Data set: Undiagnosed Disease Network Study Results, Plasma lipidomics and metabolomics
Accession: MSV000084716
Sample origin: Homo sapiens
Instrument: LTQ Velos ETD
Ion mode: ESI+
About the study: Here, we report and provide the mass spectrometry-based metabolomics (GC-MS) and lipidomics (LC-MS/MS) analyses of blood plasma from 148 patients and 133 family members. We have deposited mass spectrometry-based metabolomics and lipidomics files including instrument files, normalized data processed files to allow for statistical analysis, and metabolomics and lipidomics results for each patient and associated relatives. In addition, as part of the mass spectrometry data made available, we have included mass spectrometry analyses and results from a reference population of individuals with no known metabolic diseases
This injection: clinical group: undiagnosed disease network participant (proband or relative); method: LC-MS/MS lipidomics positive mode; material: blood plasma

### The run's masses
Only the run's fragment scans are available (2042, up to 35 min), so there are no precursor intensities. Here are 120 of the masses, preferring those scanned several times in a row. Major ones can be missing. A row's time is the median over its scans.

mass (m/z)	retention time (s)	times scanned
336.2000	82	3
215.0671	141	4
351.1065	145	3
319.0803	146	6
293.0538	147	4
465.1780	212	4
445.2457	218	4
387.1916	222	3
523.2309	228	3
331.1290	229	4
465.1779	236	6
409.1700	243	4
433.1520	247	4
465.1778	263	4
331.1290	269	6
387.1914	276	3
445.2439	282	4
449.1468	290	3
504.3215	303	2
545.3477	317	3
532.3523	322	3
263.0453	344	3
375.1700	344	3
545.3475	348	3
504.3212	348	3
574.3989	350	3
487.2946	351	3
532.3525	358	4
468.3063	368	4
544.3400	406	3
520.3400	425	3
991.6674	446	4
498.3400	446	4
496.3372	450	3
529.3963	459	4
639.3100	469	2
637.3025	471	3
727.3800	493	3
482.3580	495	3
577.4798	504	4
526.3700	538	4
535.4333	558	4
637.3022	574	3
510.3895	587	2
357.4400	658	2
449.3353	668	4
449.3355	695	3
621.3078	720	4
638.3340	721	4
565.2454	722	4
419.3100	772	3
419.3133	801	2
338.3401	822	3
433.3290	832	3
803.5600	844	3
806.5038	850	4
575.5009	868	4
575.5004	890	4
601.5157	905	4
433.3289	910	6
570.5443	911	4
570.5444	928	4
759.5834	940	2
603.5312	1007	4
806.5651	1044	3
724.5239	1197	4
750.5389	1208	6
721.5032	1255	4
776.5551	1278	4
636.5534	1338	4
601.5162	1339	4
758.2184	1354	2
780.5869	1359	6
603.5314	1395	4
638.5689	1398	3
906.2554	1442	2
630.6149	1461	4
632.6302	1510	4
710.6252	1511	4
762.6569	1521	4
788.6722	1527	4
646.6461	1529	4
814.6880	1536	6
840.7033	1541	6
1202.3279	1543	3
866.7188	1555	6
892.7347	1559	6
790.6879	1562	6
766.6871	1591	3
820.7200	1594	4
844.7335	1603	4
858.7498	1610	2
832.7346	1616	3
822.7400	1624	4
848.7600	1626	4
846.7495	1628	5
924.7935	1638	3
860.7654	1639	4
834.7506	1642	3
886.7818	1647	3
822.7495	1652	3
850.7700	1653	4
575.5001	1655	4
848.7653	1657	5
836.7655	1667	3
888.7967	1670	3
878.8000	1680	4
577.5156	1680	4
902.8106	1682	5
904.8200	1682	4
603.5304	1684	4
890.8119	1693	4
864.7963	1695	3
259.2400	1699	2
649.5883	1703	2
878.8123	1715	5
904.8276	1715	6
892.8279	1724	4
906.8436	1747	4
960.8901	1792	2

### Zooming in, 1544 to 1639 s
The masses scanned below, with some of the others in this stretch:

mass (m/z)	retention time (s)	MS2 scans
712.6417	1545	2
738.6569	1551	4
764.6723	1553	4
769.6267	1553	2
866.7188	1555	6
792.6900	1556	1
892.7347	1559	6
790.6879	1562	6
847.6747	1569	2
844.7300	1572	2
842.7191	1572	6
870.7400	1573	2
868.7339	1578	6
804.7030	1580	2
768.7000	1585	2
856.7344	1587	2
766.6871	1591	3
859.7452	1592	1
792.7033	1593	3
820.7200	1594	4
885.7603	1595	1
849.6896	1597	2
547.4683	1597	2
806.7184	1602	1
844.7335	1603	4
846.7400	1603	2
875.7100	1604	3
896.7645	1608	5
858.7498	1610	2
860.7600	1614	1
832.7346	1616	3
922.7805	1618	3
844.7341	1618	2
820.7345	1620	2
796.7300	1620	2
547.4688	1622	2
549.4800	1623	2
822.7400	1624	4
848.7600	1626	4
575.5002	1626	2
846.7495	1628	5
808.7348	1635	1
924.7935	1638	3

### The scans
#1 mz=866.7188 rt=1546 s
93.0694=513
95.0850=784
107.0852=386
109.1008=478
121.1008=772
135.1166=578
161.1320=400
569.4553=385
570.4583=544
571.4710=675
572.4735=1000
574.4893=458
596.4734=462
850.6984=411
triacylglycerol; TG 52:7; C55H92O6; [M+NH4]+.
Peak formulas, by exact mass: 93.0694 = C7H9+; 95.0850 = C7H11+; 107.0852 = C8H11+; 109.1008 = C8H13+; 121.1008 = C9H13+; 135.1166 = C10H15+; 161.1320 = C12H17+; 569.4553 = C37H61O4+; 571.4710 = C37H63O4+

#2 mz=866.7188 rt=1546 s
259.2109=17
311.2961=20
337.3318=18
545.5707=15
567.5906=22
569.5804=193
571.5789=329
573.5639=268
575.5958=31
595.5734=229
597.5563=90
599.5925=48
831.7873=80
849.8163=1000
Ion formula probably C55H96NO6+. Some main peaks are unassigned, so the spectrum may be mixed.

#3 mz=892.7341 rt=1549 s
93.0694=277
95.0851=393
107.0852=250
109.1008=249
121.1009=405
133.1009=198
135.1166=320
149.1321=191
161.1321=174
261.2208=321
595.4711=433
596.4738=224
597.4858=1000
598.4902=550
triacylglycerol; TG 54:8; C57H94O6; [M+NH4]+.
Peak formulas, by exact mass: 93.0694 = C7H9+; 95.0851 = C7H11+; 107.0852 = C8H11+; 109.1008 = C8H13+; 121.1009 = C9H13+; 133.1009 = C10H13+; 135.1166 = C10H15+; 149.1321 = C11H17+; 161.1321 = C12H17+; 261.2208 = C18H29O+; 595.4711 = C39H63O4+; 597.4858 = C39H65O4+

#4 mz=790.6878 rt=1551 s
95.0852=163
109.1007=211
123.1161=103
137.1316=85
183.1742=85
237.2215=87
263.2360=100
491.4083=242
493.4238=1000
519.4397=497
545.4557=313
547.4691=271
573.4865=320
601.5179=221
triacylglycerol; TG 46:3; C49H88O6; [M+NH4]+.
Peak formulas, by exact mass: 95.0852 = C7H11+; 109.1007 = C8H13+; 123.1161 = C9H15+; 137.1316 = C10H17+; 183.1742 = C12H23O+; 237.2215 = C16H29O+; 263.2360 = C18H31O+; 491.4083 = C31H55O4+; 493.4238 = C31H57O4+; 519.4397 = C33H59O4+; 545.4557 = C35H61O4+; 547.4691 = C35H63O4+; 573.4865 = C37H65O4+; 601.5179 = C39H69O4+

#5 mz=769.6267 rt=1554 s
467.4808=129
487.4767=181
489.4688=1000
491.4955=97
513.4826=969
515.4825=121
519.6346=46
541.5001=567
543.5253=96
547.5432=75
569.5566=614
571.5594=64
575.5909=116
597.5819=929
The ion is C47H86NaO6+. A better scan would help confirm this.

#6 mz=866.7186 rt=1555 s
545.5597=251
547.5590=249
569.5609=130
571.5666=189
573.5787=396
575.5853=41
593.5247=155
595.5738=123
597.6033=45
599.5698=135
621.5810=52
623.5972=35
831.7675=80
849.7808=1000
Ion formula probably C55H96NO6+. Some main peaks are unassigned, so the spectrum may be mixed.

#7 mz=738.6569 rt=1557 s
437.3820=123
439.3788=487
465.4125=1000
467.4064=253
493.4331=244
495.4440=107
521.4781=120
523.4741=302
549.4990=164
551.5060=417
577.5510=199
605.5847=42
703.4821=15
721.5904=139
The ion is C45H88NO6+.

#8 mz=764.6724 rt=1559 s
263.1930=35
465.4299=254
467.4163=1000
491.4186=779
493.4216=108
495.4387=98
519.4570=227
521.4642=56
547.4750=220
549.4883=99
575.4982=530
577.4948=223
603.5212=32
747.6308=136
The ion is C47H90NO6+.

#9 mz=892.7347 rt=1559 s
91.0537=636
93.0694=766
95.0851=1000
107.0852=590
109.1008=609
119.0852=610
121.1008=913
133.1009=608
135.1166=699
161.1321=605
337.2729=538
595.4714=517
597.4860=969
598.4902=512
triacylglycerol; TG 54:8; C57H94O6; [M+NH4]+. Only the total of carbons and double bonds is known.
Peak formulas, by exact mass: 91.0537 = C7H7+; 93.0694 = C7H9+; 95.0851 = C7H11+; 107.0852 = C8H11+; 109.1008 = C8H13+; 119.0852 = C9H11+; 121.1008 = C9H13+; 133.1009 = C10H13+; 135.1166 = C10H15+; 161.1321 = C12H17+; 337.2729 = C21H37O3+; 595.4714 = C39H63O4+; 597.4860 = C39H65O4+

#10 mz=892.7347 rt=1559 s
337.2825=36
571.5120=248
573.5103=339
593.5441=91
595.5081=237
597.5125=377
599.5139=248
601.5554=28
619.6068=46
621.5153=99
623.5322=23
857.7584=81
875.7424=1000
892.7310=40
Ion formula probably C57H98NO6+. A better scan would help confirm this.

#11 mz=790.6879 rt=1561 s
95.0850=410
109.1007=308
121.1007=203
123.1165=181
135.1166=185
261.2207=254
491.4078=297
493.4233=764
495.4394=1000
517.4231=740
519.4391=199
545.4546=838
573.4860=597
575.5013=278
Lipid: TG 46:3 (C49H88O6, [M+NH4]+). Only the total of carbons and double bonds is known.
Peak formulas, by exact mass: 95.0850 = C7H11+; 109.1007 = C8H13+; 121.1007 = C9H13+; 123.1165 = C9H15+; 135.1166 = C10H15+; 261.2207 = C18H29O+; 491.4078 = C31H55O4+; 493.4233 = C31H57O4+; 495.4394 = C31H59O4+; 517.4231 = C33H57O4+; 519.4391 = C33H59O4+; 545.4546 = C35H61O4+; 573.4860 = C37H65O4+; 575.5013 = C37H67O4+

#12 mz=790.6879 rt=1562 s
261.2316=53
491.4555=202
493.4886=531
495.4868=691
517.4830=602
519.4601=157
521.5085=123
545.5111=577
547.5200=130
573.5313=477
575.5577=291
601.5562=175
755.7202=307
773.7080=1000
Ion formula probably C49H92NO6+. A better scan would help confirm this.

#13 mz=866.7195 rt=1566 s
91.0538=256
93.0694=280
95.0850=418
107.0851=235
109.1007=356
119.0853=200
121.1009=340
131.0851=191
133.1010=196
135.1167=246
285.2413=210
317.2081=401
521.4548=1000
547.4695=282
Ion C55H96NO6+, likely [M+NH4]+ of C55H92O6; structure open. Estimated probability 0.96. Likely class: Glycerolipids.
Peak formulas, by exact mass: 91.0538 = C7H7+; 93.0694 = C7H9+; 95.0850 = C7H11+; 107.0851 = C8H11+; 109.1007 = C8H13+; 119.0853 = C9H11+; 121.1009 = C9H13+; 131.0851 = C10H11+; 133.1010 = C10H13+; 135.1167 = C10H15+; 285.2413 = C17H33O3+; 521.4548 = C33H61O4+; 547.4695 = C35H63O4+

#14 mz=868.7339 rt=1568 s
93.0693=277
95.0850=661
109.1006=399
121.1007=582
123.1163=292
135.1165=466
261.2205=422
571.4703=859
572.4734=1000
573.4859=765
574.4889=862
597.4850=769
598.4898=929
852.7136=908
Level 3: TG 52:6 | C55H94O6 | [M+NH4]+. Sum composition; the individual chains are not resolved.
Peak formulas, by exact mass: 93.0693 = C7H9+; 95.0850 = C7H11+; 109.1006 = C8H13+; 121.1007 = C9H13+; 123.1163 = C9H15+; 135.1165 = C10H15+; 261.2205 = C18H29O+; 571.4703 = C37H63O4+; 573.4859 = C37H65O4+; 597.4850 = C39H65O4+

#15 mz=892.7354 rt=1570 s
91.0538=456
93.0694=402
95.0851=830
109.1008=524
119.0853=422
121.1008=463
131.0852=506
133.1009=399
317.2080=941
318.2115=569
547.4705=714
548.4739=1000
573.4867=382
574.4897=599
Level 3: TG 54:8 | C57H94O6 | [M+NH4]+. Only the total of carbons and double bonds is known.
Peak formulas, by exact mass: 91.0538 = C7H7+; 93.0694 = C7H9+; 95.0851 = C7H11+; 109.1008 = C8H13+; 119.0853 = C9H11+; 121.1008 = C9H13+; 131.0852 = C10H11+; 133.1009 = C10H13+; 547.4705 = C35H63O4+; 573.4867 = C37H65O4+

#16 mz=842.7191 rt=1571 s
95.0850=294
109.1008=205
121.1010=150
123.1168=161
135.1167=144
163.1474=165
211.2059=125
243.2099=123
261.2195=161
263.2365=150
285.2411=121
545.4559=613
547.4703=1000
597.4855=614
Lipid: TG 50:5 (C53H92O6, [M+NH4]+).
Peak formulas, by exact mass: 95.0850 = C7H11+; 109.1008 = C8H13+; 121.1010 = C9H13+; 123.1168 = C9H15+; 135.1167 = C10H15+; 163.1474 = C12H19+; 211.2059 = C14H27O+; 243.2099 = C18H27+; 261.2195 = C18H29O+; 263.2365 = C18H31O+; 285.2411 = C17H33O3+; 545.4559 = C35H61O4+; 547.4703 = C35H63O4+; 597.4855 = C39H65O4+

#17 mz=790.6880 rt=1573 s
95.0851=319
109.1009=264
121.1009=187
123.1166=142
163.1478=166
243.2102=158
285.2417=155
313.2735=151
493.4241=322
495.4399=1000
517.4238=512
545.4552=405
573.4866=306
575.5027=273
[M+NH4]+ of TG 46:3, C49H88O6 (rule-based lipid annotation). Only the total of carbons and double bonds is known.
Peak formulas, by exact mass: 95.0851 = C7H11+; 109.1009 = C8H13+; 121.1009 = C9H13+; 123.1166 = C9H15+; 163.1478 = C12H19+; 243.2102 = C18H27+; 285.2417 = C17H33O3+; 313.2735 = C19H37O3+; 493.4241 = C31H57O4+; 495.4399 = C31H59O4+; 517.4238 = C33H57O4+; 545.4552 = C35H61O4+; 573.4866 = C37H65O4+; 575.5027 = C37H67O4+

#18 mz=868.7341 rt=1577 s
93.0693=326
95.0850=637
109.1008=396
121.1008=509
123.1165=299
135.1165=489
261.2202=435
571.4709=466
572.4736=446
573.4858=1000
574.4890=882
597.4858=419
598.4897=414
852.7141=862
[M+NH4]+ of TG 52:6, C55H94O6 (rule-based lipid annotation). Sum composition; the individual chains are not resolved.
Peak formulas, by exact mass: 93.0693 = C7H9+; 95.0850 = C7H11+; 109.1008 = C8H13+; 121.1008 = C9H13+; 123.1165 = C9H15+; 135.1165 = C10H15+; 261.2202 = C18H29O+; 571.4709 = C37H63O4+; 573.4858 = C37H65O4+; 597.4858 = C39H65O4+

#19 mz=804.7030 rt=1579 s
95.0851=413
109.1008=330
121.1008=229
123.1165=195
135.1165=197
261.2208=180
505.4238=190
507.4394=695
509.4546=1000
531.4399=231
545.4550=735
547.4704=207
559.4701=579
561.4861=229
triacylglycerol; TG 47:3; C50H90O6; [M+NH4]+.
Peak formulas, by exact mass: 95.0851 = C7H11+; 109.1008 = C8H13+; 121.1008 = C9H13+; 123.1165 = C9H15+; 135.1165 = C10H15+; 261.2208 = C18H29O+; 505.4238 = C32H57O4+; 507.4394 = C32H59O4+; 509.4546 = C32H61O4+; 531.4399 = C34H59O4+; 545.4550 = C35H61O4+; 547.4704 = C35H63O4+; 559.4701 = C36H63O4+; 561.4861 = C36H65O4+

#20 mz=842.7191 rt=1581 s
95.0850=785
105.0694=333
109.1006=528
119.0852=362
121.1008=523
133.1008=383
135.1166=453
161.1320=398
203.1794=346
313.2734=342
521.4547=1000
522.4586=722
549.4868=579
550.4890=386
[M+NH4]+ of TG 50:5, C53H92O6 (rule-based lipid annotation). Sum composition; the individual chains are not resolved.
Peak formulas, by exact mass: 95.0850 = C7H11+; 105.0694 = C8H9+; 109.1006 = C8H13+; 119.0852 = C9H11+; 121.1008 = C9H13+; 133.1008 = C10H13+; 135.1166 = C10H15+; 161.1320 = C12H17+; 203.1794 = C15H23+; 313.2734 = C19H37O3+; 521.4547 = C33H61O4+; 549.4868 = C35H65O4+

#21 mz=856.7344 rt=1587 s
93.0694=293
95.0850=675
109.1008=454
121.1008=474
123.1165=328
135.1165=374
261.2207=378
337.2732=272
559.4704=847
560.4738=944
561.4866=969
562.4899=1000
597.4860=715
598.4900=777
Level 3: TG 51:5 | C54H94O6 | [M+NH4]+.
Peak formulas, by exact mass: 93.0694 = C7H9+; 95.0850 = C7H11+; 109.1008 = C8H13+; 121.1008 = C9H13+; 123.1165 = C9H15+; 135.1165 = C10H15+; 261.2207 = C18H29O+; 337.2732 = C21H37O3+; 559.4704 = C36H63O4+; 561.4866 = C36H65O4+; 597.4860 = C39H65O4+

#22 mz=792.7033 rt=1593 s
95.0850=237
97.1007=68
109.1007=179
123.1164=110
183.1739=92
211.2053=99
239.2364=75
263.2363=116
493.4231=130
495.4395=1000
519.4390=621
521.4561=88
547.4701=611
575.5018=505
triacylglycerol; TG 46:2; C49H90O6; [M+NH4]+. Sum composition; the individual chains are not resolved.
Peak formulas, by exact mass: 95.0850 = C7H11+; 97.1007 = C7H13+; 109.1007 = C8H13+; 123.1164 = C9H15+; 183.1739 = C12H23O+; 211.2053 = C14H27O+; 239.2364 = C16H31O+; 263.2363 = C18H31O+; 493.4231 = C31H57O4+; 495.4395 = C31H59O4+; 519.4390 = C33H59O4+; 521.4561 = C33H61O4+; 547.4701 = C35H63O4+; 575.5018 = C37H67O4+

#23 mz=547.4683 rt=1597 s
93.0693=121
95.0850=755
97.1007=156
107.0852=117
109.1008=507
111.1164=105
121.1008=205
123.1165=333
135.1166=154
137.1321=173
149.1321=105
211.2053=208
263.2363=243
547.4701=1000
Ion C35H63O4+, likely [M+H-H2O]+ of C35H64O5; structure open. Estimated probability 0.90. Likely class: Glycerolipids.
Peak formulas, by exact mass: 93.0693 = C7H9+; 95.0850 = C7H11+; 97.1007 = C7H13+; 107.0852 = C8H11+; 109.1008 = C8H13+; 111.1164 = C8H15+; 121.1008 = C9H13+; 123.1165 = C9H15+; 135.1166 = C10H15+; 137.1321 = C10H17+; 149.1321 = C11H17+; 211.2053 = C14H27O+; 263.2363 = C18H31O+; 547.4701 = C35H63O4+ precursor

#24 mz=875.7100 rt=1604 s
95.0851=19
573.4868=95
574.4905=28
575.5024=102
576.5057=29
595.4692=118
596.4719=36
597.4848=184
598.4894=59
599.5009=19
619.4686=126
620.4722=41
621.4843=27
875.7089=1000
Ion C55H96NaO6+, likely [M+Na]+ of C55H96O6; structure open. Estimated probability 0.98. Likely class: Glycerolipids.
Peak formulas, by exact mass: 95.0851 = C7H11+; 573.4868 = C37H65O4+; 575.5024 = C37H67O4+; 619.4686 = C39H64NaO4+; 875.7089 = C55H96NaO6+ precursor

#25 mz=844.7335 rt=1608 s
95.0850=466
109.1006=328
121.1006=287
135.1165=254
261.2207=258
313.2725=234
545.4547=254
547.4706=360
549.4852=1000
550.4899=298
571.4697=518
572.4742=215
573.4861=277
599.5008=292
Level 3: TG 50:4 | C53H94O6 | [M+NH4]+.
Peak formulas, by exact mass: 95.0850 = C7H11+; 109.1006 = C8H13+; 121.1006 = C9H13+; 135.1165 = C10H15+; 261.2207 = C18H29O+; 313.2725 = C19H37O3+; 545.4547 = C35H61O4+; 547.4706 = C35H63O4+; 549.4852 = C35H65O4+; 571.4697 = C37H63O4+; 573.4861 = C37H65O4+; 599.5008 = C39H67O4+

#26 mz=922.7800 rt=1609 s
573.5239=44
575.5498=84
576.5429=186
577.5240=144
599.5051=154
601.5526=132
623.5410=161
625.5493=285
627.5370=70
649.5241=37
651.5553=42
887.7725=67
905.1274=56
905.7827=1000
The ion is C59H104NO6+. Estimated probability 0.98. Likely class: Glycerolipids.
Peak formulas, by exact mass: 573.5239 = C38H69O3+; 601.5526 = C40H73O3+; 651.5553 = C40H75O6+; 905.7827 = C59H103NO5+•

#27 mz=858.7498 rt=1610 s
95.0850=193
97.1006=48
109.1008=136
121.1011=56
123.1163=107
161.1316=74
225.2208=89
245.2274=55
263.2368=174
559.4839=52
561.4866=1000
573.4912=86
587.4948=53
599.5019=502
triacylglycerol; TG 51:4; C54H96O6; [M+NH4]+. Only the total of carbons and double bonds is known.
Peak formulas, by exact mass: 95.0850 = C7H11+; 97.1006 = C7H13+; 109.1008 = C8H13+; 121.1011 = C9H13+; 123.1163 = C9H15+; 161.1316 = C12H17+; 225.2208 = C15H29O+; 263.2368 = C18H31O+; 561.4866 = C36H65O4+; 599.5019 = C39H67O4+

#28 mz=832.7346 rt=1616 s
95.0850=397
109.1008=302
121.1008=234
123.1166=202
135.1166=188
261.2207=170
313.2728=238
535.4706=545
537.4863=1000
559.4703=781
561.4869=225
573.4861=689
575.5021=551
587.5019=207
Lipid: TG 49:3 (C52H94O6, [M+NH4]+). Sum composition; the individual chains are not resolved.
Peak formulas, by exact mass: 95.0850 = C7H11+; 109.1008 = C8H13+; 121.1008 = C9H13+; 123.1166 = C9H15+; 135.1166 = C10H15+; 261.2207 = C18H29O+; 313.2728 = C19H37O3+; 535.4706 = C34H63O4+; 537.4863 = C34H65O4+; 559.4703 = C36H63O4+; 561.4869 = C36H65O4+; 573.4861 = C37H65O4+; 575.5021 = C37H67O4+; 587.5019 = C38H67O4+

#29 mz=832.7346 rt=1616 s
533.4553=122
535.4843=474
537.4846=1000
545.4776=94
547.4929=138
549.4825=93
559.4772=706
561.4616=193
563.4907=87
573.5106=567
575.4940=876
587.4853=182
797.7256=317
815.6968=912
The ion is C52H98NO6+. Estimated probability 0.97. Likely class: Glycerolipids.
Peak formulas, by exact mass: 533.4553 = C34H61O4+; 537.4846 = C34H65O4+; 545.4776 = C32H65O6+; 547.4929 = C32H67O6+; 573.5106 = C37H67NO3+•; 797.7256 = C52H95NO4+•

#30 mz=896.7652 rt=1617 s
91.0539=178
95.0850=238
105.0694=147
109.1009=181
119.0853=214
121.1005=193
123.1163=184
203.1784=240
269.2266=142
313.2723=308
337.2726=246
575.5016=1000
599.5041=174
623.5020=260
Ion formula probably C57H102NO6+.
Peak formulas, by exact mass: 91.0539 = C7H7+; 95.0850 = C7H11+; 105.0694 = C8H9+; 109.1009 = C8H13+; 119.0853 = C9H11+; 121.1005 = C9H13+; 123.1163 = C9H15+; 203.1784 = C15H23+; 269.2266 = C20H29+; 313.2723 = C19H37O3+; 337.2726 = C21H37O3+; 575.5016 = C37H67O4+; 623.5020 = C41H67O4+

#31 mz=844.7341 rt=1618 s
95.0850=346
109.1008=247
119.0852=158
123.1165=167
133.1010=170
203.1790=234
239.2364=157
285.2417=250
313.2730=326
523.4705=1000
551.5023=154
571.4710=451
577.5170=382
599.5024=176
Level 3: TG 50:4 | C53H94O6 | [M+NH4]+.
Peak formulas, by exact mass: 95.0850 = C7H11+; 109.1008 = C8H13+; 119.0852 = C9H11+; 123.1165 = C9H15+; 133.1010 = C10H13+; 203.1790 = C15H23+; 239.2364 = C16H31O+; 285.2417 = C17H33O3+; 313.2730 = C19H37O3+; 523.4705 = C33H63O4+; 551.5023 = C35H67O4+; 571.4710 = C37H63O4+; 577.5170 = C37H69O4+; 599.5024 = C39H67O4+

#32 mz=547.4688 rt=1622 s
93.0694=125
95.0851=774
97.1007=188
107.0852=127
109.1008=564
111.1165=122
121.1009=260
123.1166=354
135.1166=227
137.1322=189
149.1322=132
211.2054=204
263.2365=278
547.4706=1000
The ion is C35H63O4+. Estimated probability 0.97. Likely class: Glycerolipids.
Peak formulas, by exact mass: 93.0694 = C7H9+; 95.0851 = C7H11+; 97.1007 = C7H13+; 107.0852 = C8H11+; 109.1008 = C8H13+; 111.1165 = C8H15+; 121.1009 = C9H13+; 123.1166 = C9H15+; 135.1166 = C10H15+; 137.1322 = C10H17+; 149.1322 = C11H17+; 211.2054 = C14H27O+; 263.2365 = C18H31O+; 547.4706 = C35H63O4+ precursor

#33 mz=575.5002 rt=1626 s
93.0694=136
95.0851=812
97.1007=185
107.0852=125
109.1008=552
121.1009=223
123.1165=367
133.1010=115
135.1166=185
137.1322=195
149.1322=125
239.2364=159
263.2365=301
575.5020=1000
The ion is C37H67O4+. Estimated probability 0.99. Likely class: Glycerolipids.
Peak formulas, by exact mass: 93.0694 = C7H9+; 95.0851 = C7H11+; 97.1007 = C7H13+; 107.0852 = C8H11+; 109.1008 = C8H13+; 121.1009 = C9H13+; 123.1165 = C9H15+; 133.1010 = C10H13+; 135.1166 = C10H15+; 137.1322 = C10H17+; 149.1322 = C11H17+; 239.2364 = C16H31O+; 263.2365 = C18H31O+; 575.5020 = C37H67O4+ precursor

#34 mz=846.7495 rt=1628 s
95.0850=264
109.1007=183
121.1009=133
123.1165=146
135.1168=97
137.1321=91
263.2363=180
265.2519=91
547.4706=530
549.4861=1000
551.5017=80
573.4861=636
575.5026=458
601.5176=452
triacylglycerol; TG 50:3; C53H96O6; [M+NH4]+.
Peak formulas, by exact mass: 95.0850 = C7H11+; 109.1007 = C8H13+; 121.1009 = C9H13+; 123.1165 = C9H15+; 135.1168 = C10H15+; 137.1321 = C10H17+; 263.2363 = C18H31O+; 265.2519 = C18H33O+; 547.4706 = C35H63O4+; 549.4861 = C35H65O4+; 551.5017 = C35H67O4+; 573.4861 = C37H65O4+; 575.5026 = C37H67O4+; 601.5176 = C39H69O4+

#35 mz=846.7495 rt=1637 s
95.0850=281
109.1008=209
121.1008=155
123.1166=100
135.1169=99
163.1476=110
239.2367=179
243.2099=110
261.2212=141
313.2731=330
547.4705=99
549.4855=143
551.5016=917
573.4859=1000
Lipid: TG 50:3 (C53H96O6, [M+NH4]+).
Peak formulas, by exact mass: 95.0850 = C7H11+; 109.1008 = C8H13+; 121.1008 = C9H13+; 123.1166 = C9H15+; 135.1169 = C10H15+; 163.1476 = C12H19+; 239.2367 = C16H31O+; 243.2099 = C18H27+; 261.2212 = C18H29O+; 313.2731 = C19H37O3+; 547.4705 = C35H63O4+; 549.4855 = C35H65O4+; 551.5016 = C35H67O4+; 573.4859 = C37H65O4+

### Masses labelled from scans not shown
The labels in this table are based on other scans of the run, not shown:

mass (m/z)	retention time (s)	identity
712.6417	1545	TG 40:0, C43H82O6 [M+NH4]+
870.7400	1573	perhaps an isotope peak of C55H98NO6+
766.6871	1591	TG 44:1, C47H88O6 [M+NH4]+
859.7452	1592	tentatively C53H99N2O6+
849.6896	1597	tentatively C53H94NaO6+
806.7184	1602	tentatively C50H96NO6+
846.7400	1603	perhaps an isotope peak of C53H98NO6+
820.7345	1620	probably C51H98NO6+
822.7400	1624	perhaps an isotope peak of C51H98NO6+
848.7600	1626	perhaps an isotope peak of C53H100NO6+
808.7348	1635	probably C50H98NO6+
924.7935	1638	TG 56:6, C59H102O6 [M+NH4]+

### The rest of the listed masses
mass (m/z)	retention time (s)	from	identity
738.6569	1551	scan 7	probably C45H88NO6+
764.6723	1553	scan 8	probably C47H90NO6+
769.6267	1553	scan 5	probably C47H86NaO6+
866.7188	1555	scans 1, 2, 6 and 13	TG 52:7, C55H92O6 [M+NH4]+
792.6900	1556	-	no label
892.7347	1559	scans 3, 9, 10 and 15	TG 54:8, C57H94O6 [M+NH4]+
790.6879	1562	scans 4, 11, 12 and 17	TG 46:3, C49H88O6 [M+NH4]+
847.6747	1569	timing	probably [M+Na]+ of the molecule that gives 842.7191 (TG 50:5)
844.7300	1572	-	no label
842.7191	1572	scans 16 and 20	TG 50:5, C53H92O6 [M+NH4]+
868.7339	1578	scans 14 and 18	TG 52:6, C55H94O6 [M+NH4]+
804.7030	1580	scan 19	TG 47:3, C50H90O6 [M+NH4]+
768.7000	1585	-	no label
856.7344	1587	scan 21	TG 51:5, C54H94O6 [M+NH4]+
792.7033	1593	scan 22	TG 46:2, C49H90O6 [M+NH4]+
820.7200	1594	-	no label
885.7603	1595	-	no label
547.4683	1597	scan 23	probably C35H64O5 [M+H-H2O]+
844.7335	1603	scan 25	TG 50:4, C53H94O6 [M+NH4]+
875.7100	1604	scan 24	probably C55H96O6 [M+Na]+
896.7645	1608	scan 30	tentatively C57H102NO6+
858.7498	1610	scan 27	TG 51:4, C54H96O6 [M+NH4]+
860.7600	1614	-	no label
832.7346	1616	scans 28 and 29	TG 49:3, C52H94O6 [M+NH4]+
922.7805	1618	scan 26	C59H104NO6+
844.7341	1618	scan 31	TG 50:4, C53H94O6 [M+NH4]+
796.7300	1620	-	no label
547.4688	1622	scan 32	C35H63O4+
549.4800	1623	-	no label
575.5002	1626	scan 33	C37H67O4+
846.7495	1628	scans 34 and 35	TG 50:3, C53H96O6 [M+NH4]+

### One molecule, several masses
- At 1572 s, 2 masses probably come from one molecule, TG 50:5 (C53H92O6): 842.7191 [M+NH4]+ and 847.6747 [M+Na]+.